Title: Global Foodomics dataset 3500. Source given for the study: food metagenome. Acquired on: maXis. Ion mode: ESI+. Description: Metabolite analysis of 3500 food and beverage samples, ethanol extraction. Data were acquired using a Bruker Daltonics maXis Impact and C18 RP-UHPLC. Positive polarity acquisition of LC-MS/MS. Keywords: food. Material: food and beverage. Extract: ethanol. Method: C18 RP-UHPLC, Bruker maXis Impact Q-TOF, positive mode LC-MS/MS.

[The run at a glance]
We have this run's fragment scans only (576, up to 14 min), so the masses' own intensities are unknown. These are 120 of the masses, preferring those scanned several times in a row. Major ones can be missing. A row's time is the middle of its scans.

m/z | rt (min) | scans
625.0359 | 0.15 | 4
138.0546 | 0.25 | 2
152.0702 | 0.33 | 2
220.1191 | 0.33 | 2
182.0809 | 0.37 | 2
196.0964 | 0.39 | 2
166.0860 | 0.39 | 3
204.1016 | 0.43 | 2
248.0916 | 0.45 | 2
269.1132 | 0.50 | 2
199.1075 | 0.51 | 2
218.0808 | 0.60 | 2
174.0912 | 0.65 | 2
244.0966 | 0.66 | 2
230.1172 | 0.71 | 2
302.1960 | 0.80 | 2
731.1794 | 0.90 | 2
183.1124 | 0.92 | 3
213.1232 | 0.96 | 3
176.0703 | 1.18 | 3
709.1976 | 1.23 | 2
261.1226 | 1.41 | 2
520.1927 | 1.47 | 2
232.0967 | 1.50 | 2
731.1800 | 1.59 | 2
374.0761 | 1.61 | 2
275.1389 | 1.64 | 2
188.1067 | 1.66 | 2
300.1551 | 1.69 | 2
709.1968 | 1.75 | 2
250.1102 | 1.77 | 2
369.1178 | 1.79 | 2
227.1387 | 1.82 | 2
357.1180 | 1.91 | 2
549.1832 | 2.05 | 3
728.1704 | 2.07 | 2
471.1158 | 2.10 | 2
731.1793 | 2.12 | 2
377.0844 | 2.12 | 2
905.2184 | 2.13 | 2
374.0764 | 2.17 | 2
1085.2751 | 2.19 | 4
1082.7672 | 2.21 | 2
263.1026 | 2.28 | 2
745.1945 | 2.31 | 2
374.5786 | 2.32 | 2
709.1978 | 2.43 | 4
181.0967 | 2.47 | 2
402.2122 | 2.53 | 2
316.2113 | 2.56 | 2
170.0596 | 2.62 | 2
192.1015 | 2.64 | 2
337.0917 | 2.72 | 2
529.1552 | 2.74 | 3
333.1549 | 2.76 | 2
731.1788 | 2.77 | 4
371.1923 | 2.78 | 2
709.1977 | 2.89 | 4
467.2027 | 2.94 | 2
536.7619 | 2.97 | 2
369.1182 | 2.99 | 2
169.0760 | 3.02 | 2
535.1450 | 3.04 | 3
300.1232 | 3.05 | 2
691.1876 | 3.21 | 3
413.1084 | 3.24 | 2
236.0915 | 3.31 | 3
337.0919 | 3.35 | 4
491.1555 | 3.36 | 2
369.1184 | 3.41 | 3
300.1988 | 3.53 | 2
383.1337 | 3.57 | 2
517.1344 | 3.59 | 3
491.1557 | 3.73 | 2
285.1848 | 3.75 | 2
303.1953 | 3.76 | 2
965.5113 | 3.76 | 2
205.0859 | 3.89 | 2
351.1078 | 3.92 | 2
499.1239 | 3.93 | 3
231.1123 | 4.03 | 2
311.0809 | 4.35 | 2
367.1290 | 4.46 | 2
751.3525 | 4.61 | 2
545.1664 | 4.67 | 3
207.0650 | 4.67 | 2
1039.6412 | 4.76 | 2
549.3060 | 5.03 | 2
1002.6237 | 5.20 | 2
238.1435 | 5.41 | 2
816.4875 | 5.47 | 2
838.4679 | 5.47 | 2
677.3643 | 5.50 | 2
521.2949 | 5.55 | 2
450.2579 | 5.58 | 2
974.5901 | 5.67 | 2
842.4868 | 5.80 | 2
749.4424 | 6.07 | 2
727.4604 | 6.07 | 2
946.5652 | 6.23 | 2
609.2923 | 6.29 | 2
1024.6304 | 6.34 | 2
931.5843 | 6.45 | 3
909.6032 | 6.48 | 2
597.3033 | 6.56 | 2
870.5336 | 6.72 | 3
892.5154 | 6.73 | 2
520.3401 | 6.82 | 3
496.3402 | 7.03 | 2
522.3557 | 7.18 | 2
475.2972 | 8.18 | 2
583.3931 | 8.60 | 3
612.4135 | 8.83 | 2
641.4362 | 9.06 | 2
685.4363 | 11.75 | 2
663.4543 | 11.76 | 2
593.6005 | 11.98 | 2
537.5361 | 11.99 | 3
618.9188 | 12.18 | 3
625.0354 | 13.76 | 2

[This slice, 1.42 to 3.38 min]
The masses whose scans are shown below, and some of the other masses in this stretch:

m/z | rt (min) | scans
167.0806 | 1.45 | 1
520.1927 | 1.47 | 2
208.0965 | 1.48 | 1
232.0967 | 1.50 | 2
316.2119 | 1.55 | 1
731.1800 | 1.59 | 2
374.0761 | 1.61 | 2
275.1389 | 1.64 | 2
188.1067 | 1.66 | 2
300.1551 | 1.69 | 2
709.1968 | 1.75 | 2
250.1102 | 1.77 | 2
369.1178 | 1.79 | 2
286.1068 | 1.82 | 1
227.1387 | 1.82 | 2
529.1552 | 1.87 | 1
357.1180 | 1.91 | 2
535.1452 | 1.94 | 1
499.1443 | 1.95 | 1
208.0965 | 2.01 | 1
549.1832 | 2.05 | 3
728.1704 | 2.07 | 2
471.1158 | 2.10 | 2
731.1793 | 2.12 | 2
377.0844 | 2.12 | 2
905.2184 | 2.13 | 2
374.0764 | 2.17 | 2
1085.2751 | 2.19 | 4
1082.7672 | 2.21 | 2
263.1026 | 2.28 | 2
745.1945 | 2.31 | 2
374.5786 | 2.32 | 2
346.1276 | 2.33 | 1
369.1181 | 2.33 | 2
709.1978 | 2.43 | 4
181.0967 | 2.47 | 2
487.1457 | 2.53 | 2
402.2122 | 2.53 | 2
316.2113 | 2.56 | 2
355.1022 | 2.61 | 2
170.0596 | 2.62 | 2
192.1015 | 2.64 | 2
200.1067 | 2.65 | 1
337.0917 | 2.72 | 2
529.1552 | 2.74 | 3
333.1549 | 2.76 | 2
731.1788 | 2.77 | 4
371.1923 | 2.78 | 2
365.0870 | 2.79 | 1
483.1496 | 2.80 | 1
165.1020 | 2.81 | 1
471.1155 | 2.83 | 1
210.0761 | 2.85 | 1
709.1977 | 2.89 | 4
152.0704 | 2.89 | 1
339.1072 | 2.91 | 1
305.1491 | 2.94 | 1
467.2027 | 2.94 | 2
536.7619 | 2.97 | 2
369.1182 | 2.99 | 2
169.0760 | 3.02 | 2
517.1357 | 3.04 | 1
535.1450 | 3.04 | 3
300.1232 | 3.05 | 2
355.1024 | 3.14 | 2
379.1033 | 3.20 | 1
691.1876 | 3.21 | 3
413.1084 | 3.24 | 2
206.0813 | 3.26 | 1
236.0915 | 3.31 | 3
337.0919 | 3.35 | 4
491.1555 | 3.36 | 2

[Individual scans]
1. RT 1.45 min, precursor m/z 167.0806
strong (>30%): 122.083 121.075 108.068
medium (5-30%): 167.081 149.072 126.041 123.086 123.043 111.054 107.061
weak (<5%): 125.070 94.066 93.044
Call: The ion is C8H11N2O2+.

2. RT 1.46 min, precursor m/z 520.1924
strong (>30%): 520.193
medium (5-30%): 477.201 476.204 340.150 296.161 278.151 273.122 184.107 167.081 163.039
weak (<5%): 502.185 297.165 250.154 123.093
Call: Precursor loses CO2 to 476.204. Tentative composition C24H30N3O10+.

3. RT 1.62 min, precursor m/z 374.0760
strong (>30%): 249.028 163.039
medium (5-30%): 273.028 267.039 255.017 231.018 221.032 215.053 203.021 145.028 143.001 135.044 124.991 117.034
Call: Not annotated.

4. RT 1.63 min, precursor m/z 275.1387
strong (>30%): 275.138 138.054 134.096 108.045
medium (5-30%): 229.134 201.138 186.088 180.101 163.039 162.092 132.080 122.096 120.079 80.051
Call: C15H19N2O3+; most likely C15H18N2O3 as [M+H]+. No structure assigned.

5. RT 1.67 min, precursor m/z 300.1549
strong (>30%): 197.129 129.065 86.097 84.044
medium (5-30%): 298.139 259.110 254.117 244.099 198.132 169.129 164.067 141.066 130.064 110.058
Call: Tentative composition C13H22N3O5+.

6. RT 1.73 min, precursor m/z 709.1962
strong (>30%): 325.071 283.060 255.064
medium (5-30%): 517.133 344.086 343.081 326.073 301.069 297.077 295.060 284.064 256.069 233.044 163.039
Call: The ion is C32H37O18+.

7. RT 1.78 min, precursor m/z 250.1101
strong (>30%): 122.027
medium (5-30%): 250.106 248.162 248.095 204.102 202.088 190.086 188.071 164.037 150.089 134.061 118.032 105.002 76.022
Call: Formula candidates: C10H20NO4S+ 0.46.

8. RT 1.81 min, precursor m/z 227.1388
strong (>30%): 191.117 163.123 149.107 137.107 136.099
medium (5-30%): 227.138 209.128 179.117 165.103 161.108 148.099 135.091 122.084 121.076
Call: C11H19N2O3+; most likely C11H18N2O3 as [M+H]+. No structure assigned. Likely class: Diazines.

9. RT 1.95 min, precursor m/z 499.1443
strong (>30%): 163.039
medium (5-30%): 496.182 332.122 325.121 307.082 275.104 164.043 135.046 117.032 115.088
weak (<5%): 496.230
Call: Tentative composition C22H27O13+. Another ion of the same compound would help confirm this.

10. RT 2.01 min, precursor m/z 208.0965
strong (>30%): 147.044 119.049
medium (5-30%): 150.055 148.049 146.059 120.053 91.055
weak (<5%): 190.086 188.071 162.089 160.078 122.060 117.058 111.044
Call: The ion is C11H14NO3+. Likely class: Cinnamic acids and derivatives.

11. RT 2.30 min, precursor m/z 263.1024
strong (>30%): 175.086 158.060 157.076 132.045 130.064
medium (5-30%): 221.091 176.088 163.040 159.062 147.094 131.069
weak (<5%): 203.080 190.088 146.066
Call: C13H15N2O4+; most likely C13H14N2O4 as [M+H]+. No structure assigned.

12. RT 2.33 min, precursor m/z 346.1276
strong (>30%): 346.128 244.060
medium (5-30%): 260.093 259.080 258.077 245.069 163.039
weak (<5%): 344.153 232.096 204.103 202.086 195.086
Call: Tentative composition C18H20NO6+.

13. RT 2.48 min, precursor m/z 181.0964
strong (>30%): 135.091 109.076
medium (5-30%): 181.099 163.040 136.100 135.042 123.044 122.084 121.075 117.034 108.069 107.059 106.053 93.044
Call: Precursor loses CH2O2 to 135.091, C2H4O2 to 121.075. The ion is C9H13N2O2+. A better scan would help confirm this.

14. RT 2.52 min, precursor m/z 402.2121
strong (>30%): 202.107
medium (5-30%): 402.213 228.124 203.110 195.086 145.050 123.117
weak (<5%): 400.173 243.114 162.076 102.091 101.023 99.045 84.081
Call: C19H32NO8+; most likely C19H31NO8 as [M+H]+. No structure assigned. Likely class: Carboxylic acids and derivatives.
Chance of each structure for C19H31NO8 [M+H]+: 0.22 CC1(C)CC(OC(=O)CCC(=O)O)CC(C)(C)N1CCOC(=O)CCC(=O)O (in silico) | 0.78 not listed

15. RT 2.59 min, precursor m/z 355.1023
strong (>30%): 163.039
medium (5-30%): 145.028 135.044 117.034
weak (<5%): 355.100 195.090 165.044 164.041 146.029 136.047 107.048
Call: C16H18O9, seen as [M+H]+. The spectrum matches Chlorogenic Acid, O=C(C=Cc1ccc(O)c(O)c1)OC1CC(O)(C(=O)O)CC(O)C1O (MSI level 2). Alternative with the same formula: Cryptochlorogenic acid (O=C(C=Cc1ccc(O)c(O)c1)OC1C(O)CC(O)(C(=O)O)CC1O). (Organic oxygen compounds / Organooxygen compounds)

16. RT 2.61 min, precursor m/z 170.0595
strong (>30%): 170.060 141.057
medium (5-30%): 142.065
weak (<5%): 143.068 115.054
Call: The ion is C11H8NO+.

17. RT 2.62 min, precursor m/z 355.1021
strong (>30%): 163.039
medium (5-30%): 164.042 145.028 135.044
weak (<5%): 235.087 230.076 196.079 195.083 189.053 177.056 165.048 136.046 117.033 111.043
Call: Neutral formula C16H18O9 ([M+H]+); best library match Chlorogenic Acid, SMILES O=C(C=Cc1ccc(O)c(O)c1)OC1CC(O)(C(=O)O)CC(O)C1O. Alternative with the same formula: Cryptochlorogenic acid (O=C(C=Cc1ccc(O)c(O)c1)OC1C(O)CC(O)(C(=O)O)CC1O). Belongs to Organic oxygen compounds > Organooxygen compounds.

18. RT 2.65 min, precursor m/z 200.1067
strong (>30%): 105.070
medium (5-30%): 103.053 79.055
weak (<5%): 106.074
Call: The ion is C13H14NO+.

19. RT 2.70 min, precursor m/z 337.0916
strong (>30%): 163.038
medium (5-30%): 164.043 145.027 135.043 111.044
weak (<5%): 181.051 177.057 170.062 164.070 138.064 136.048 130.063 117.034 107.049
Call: C16H17O8+; most likely C16H16O8 as [M+H]+. No structure assigned. Likely class: Cinnamic acids and derivatives.
Chance of each structure for C16H16O8 [M+H]+: 0.14 Dactylifric acid, O=C(C=Cc1ccc(O)c(O)c1)OC1C=C(C(=O)O)CC(O)C1O | 0.09 3-Caffeoylquinic acid lactone, O=C(C=Cc1ccc(O)c(O)c1)OC1CC2(O)CC(OC2=O)C1O | 0.07 4-o-caffeoylshikimic acid, O=C(C=Cc1ccc(O)c(O)c1)OC1C(O)C=C(C(=O)O)CC1O | 0.05 O=C(C=Cc1ccc(O)c(O)c1)OC12CC(O)C(O)C(C1)OC2=O | 0.65 not listed

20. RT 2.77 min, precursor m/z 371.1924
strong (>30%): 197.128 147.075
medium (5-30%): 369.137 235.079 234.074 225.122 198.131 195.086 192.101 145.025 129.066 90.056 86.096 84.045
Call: C16H27N4O6+; most likely C16H26N4O6 as [M+H]+. No structure assigned. Likely class: Polypeptides.
Chance of each structure for C16H26N4O6 [M+H]+: 0.13 CCC(C)C(NC(=O)C1CCC(=O)N1)C(=O)NCC(=O)NC(C)C(=O)O (in silico) | 0.03 CC(C)CC(NC(=O)C1CCC(=O)N1)C(=O)NCC(=O)NC(C)C(=O)O (in silico) | 0.84 not listed

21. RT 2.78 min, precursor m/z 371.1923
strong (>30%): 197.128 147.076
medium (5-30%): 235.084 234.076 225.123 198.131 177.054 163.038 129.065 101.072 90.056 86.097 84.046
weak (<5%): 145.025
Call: C16H27N4O6+; most likely C16H26N4O6 as [M+H]+. No structure assigned. Likely class: Polypeptides.
Chance of each structure for C16H26N4O6 [M+H]+: 0.13 CCC(C)C(NC(=O)C1CCC(=O)N1)C(=O)NCC(=O)NC(C)C(=O)O (in silico) | 0.03 CC(C)CC(NC(=O)C1CCC(=O)N1)C(=O)NCC(=O)NC(C)C(=O)O (in silico) | 0.84 not listed

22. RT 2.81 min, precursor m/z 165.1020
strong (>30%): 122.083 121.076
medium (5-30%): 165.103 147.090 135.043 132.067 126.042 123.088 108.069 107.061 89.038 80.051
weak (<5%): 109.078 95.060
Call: C9H13N2O+; most likely C9H12N2O as [M+H]+. No structure assigned.
Chance of each structure for C9H12N2O [M+H]+: 0.30 4-(2-methylpyrimidin-4-yl)butan-2-one, CC(=O)CCc1ccnc(C)n1 | 0.11 4-(3-methylpyrazin-2-yl)butan-2-one, CC(=O)CCc1nccnc1C | 0.59 not listed

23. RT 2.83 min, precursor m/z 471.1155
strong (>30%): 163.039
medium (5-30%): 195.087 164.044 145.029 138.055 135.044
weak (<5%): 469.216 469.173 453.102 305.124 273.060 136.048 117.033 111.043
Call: Low-mass fragments fit 138.055 C7H8NO2+. Formula candidates: C24H20N2NaO7+ 0.29; C22H23N4O4S2+ 0.14.

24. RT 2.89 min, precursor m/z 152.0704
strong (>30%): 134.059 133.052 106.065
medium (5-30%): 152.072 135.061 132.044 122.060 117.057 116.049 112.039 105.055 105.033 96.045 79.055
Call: C8H10NO2+; most likely C8H9NO2 as [M+H]+. No structure assigned.
Chance of each structure for C8H9NO2 [M+H]+: 0.04 2-(3-hydroxyprop-1-enyl)pyridin-3-ol, OCC=Cc1ncccc1O | 0.04 1-(3-hydroxy-2-pyridinyl)propan-1-one, CCC(=O)c1ncccc1O | 0.04 6-(3-hydroxyprop-1-enyl)pyridin-3-ol, OCC=Cc1ccc(O)cn1 | 0.88 not listed

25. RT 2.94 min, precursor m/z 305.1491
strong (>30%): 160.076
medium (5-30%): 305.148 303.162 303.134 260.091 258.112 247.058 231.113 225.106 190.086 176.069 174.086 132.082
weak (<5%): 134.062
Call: C16H21N2O4+; most likely C16H20N2O4 as [M+H]+. No structure assigned.

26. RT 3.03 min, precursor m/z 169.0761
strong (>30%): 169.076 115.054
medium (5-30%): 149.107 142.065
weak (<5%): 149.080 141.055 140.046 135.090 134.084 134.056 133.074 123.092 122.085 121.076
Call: C11H9N2+; most likely C11H8N2 as [M+H]+. No structure assigned. Likely class: Indoles and derivatives.
Chance of each structure for C11H8N2 [M+H]+: 0.07 Norharman, c1ccc2c(c1)[nH]c1cnccc12 | 0.05 Carboline, c1ccc2c(c1)[nH]c1ncccc12 | 0.88 not listed

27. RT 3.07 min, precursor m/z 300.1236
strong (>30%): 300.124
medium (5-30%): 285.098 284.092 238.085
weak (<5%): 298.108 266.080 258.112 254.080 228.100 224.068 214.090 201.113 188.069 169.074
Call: The ion is C17H18NO4+.
Chance of each structure for C17H17NO4 [M+H]+: 0.14 1-pyridin-4-yl-3-(3,4,5-trimethoxyphenyl)prop-2-en-1-one, COc1cc(C=CC(=O)c2ccncc2)cc(OC)c1OC | 0.05 3-pyridin-4-yl-1-(3,4,5-trimethoxyphenyl)prop-2-en-1-one, COc1cc(C(=O)C=Cc2ccncc2)cc(OC)c1OC | 0.81 not listed

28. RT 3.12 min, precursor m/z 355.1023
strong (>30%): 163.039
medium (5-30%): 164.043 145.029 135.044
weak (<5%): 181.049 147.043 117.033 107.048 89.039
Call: [M+H]+, C16H18O9, O=C(C=Cc1ccc(O)c(O)c1)OC1CC(O)(C(=O)O)CC(O)C1O, Chlorogenic Acid [level 2] Could also be Cryptochlorogenic acid (O=C(C=Cc1ccc(O)c(O)c1)OC1C(O)CC(O)(C(=O)O)CC1O). Class: Organooxygen compounds.

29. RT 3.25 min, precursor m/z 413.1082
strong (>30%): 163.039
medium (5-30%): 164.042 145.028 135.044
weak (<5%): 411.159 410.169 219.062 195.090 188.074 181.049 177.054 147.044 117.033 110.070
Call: C18H21O11+; most likely C18H20O11 as [M+H]+. No structure assigned.

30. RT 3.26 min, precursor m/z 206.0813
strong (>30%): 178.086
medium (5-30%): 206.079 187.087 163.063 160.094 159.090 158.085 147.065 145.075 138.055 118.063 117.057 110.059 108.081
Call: Precursor loses CO to 178.086. Tentative composition C11H12NO3+. A better scan would help confirm this.

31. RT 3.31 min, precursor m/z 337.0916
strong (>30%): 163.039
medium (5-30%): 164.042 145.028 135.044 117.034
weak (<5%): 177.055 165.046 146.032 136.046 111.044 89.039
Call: C16H17O8+; most likely C16H16O8 as [M+H]+. No structure assigned. Likely class: Cinnamic acids and derivatives.
Chance of each structure for C16H16O8 [M+H]+: 0.14 Dactylifric acid, O=C(C=Cc1ccc(O)c(O)c1)OC1C=C(C(=O)O)CC(O)C1O | 0.09 3-Caffeoylquinic acid lactone, O=C(C=Cc1ccc(O)c(O)c1)OC1CC2(O)CC(OC2=O)C1O | 0.07 4-o-caffeoylshikimic acid, O=C(C=Cc1ccc(O)c(O)c1)OC1C(O)C=C(C(=O)O)CC1O | 0.05 O=C(C=Cc1ccc(O)c(O)c1)OC12CC(O)C(O)C(C1)OC2=O | 0.65 not listed

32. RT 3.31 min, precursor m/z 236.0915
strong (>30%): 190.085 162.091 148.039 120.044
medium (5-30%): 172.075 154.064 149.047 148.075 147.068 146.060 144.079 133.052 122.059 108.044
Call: C12H14NO4+; most likely C12H13NO4 as [M+H]+. No structure assigned.

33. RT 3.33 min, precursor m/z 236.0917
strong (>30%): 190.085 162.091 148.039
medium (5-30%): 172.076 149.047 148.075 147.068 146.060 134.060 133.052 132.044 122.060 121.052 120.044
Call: C12H14NO4+; most likely C12H13NO4 as [M+H]+. No structure assigned.

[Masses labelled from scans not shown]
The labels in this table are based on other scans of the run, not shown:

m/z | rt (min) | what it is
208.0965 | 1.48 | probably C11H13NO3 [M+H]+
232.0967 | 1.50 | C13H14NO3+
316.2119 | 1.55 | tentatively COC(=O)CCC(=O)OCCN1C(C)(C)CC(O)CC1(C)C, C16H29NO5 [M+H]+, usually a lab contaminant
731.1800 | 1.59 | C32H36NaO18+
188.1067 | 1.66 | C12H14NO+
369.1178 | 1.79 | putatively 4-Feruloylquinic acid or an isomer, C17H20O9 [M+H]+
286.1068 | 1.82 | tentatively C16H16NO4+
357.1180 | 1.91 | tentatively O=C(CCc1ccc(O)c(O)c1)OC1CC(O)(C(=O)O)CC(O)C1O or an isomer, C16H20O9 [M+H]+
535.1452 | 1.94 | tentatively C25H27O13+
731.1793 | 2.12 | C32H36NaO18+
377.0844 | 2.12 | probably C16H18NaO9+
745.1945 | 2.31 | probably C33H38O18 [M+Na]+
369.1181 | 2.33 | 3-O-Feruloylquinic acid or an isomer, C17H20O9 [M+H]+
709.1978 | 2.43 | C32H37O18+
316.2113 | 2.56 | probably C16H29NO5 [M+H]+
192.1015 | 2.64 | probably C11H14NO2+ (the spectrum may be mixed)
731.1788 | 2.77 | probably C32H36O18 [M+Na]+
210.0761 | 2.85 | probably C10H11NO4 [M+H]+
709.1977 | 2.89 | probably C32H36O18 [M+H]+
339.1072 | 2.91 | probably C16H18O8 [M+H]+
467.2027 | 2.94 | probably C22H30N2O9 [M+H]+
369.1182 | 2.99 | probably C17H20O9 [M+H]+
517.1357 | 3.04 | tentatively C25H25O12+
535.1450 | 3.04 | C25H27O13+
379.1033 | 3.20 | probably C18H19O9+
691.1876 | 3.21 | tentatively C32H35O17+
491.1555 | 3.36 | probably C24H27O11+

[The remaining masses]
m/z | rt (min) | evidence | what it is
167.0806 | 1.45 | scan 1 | C8H11N2O2+
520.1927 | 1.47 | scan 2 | tentatively C24H30N3O10+
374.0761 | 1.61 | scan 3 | not assigned
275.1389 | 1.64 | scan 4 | probably C15H18N2O3 [M+H]+
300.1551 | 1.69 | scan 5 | tentatively C13H22N3O5+
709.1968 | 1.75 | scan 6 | C32H37O18+
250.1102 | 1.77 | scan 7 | not assigned
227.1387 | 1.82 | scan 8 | probably C11H18N2O3 [M+H]+
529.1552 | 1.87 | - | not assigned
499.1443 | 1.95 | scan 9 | tentatively C22H27O13+
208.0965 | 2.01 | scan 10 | C11H14NO3+
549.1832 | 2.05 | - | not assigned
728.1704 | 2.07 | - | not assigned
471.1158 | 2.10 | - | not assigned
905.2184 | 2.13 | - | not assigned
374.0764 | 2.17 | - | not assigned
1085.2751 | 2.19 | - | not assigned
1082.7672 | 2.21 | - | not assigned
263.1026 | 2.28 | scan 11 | probably C13H14N2O4 [M+H]+
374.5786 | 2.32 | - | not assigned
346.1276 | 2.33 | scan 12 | tentatively C18H20NO6+
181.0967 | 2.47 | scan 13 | probably C9H13N2O2+
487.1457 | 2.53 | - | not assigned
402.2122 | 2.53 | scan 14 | probably C19H31NO8 [M+H]+
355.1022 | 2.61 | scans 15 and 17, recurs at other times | putatively Chlorogenic Acid or an isomer, C16H18O9 [M+H]+ (perhaps background, or a peak's tail)
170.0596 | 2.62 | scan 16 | C11H8NO+
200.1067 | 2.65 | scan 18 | C13H14NO+
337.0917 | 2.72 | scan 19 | probably C16H16O8 [M+H]+
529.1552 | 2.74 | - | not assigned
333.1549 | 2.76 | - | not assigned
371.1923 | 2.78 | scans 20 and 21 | probably C16H26N4O6 [M+H]+
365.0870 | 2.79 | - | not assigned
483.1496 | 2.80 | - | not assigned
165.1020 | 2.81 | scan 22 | probably C9H12N2O [M+H]+
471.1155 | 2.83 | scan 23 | not assigned
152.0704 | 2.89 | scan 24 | probably C8H9NO2 [M+H]+
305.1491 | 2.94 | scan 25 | probably C16H20N2O4 [M+H]+
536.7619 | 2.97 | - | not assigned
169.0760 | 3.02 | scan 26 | probably C11H8N2 [M+H]+
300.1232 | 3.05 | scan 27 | C17H18NO4+
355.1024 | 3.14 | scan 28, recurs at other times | putatively Chlorogenic Acid or an isomer, C16H18O9 [M+H]+ (perhaps background, or a peak's tail)
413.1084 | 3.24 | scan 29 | probably C18H20O11 [M+H]+
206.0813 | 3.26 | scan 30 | tentatively C11H12NO3+
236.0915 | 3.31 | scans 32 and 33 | probably C12H13NO4 [M+H]+
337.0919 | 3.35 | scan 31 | probably C16H16O8 [M+H]+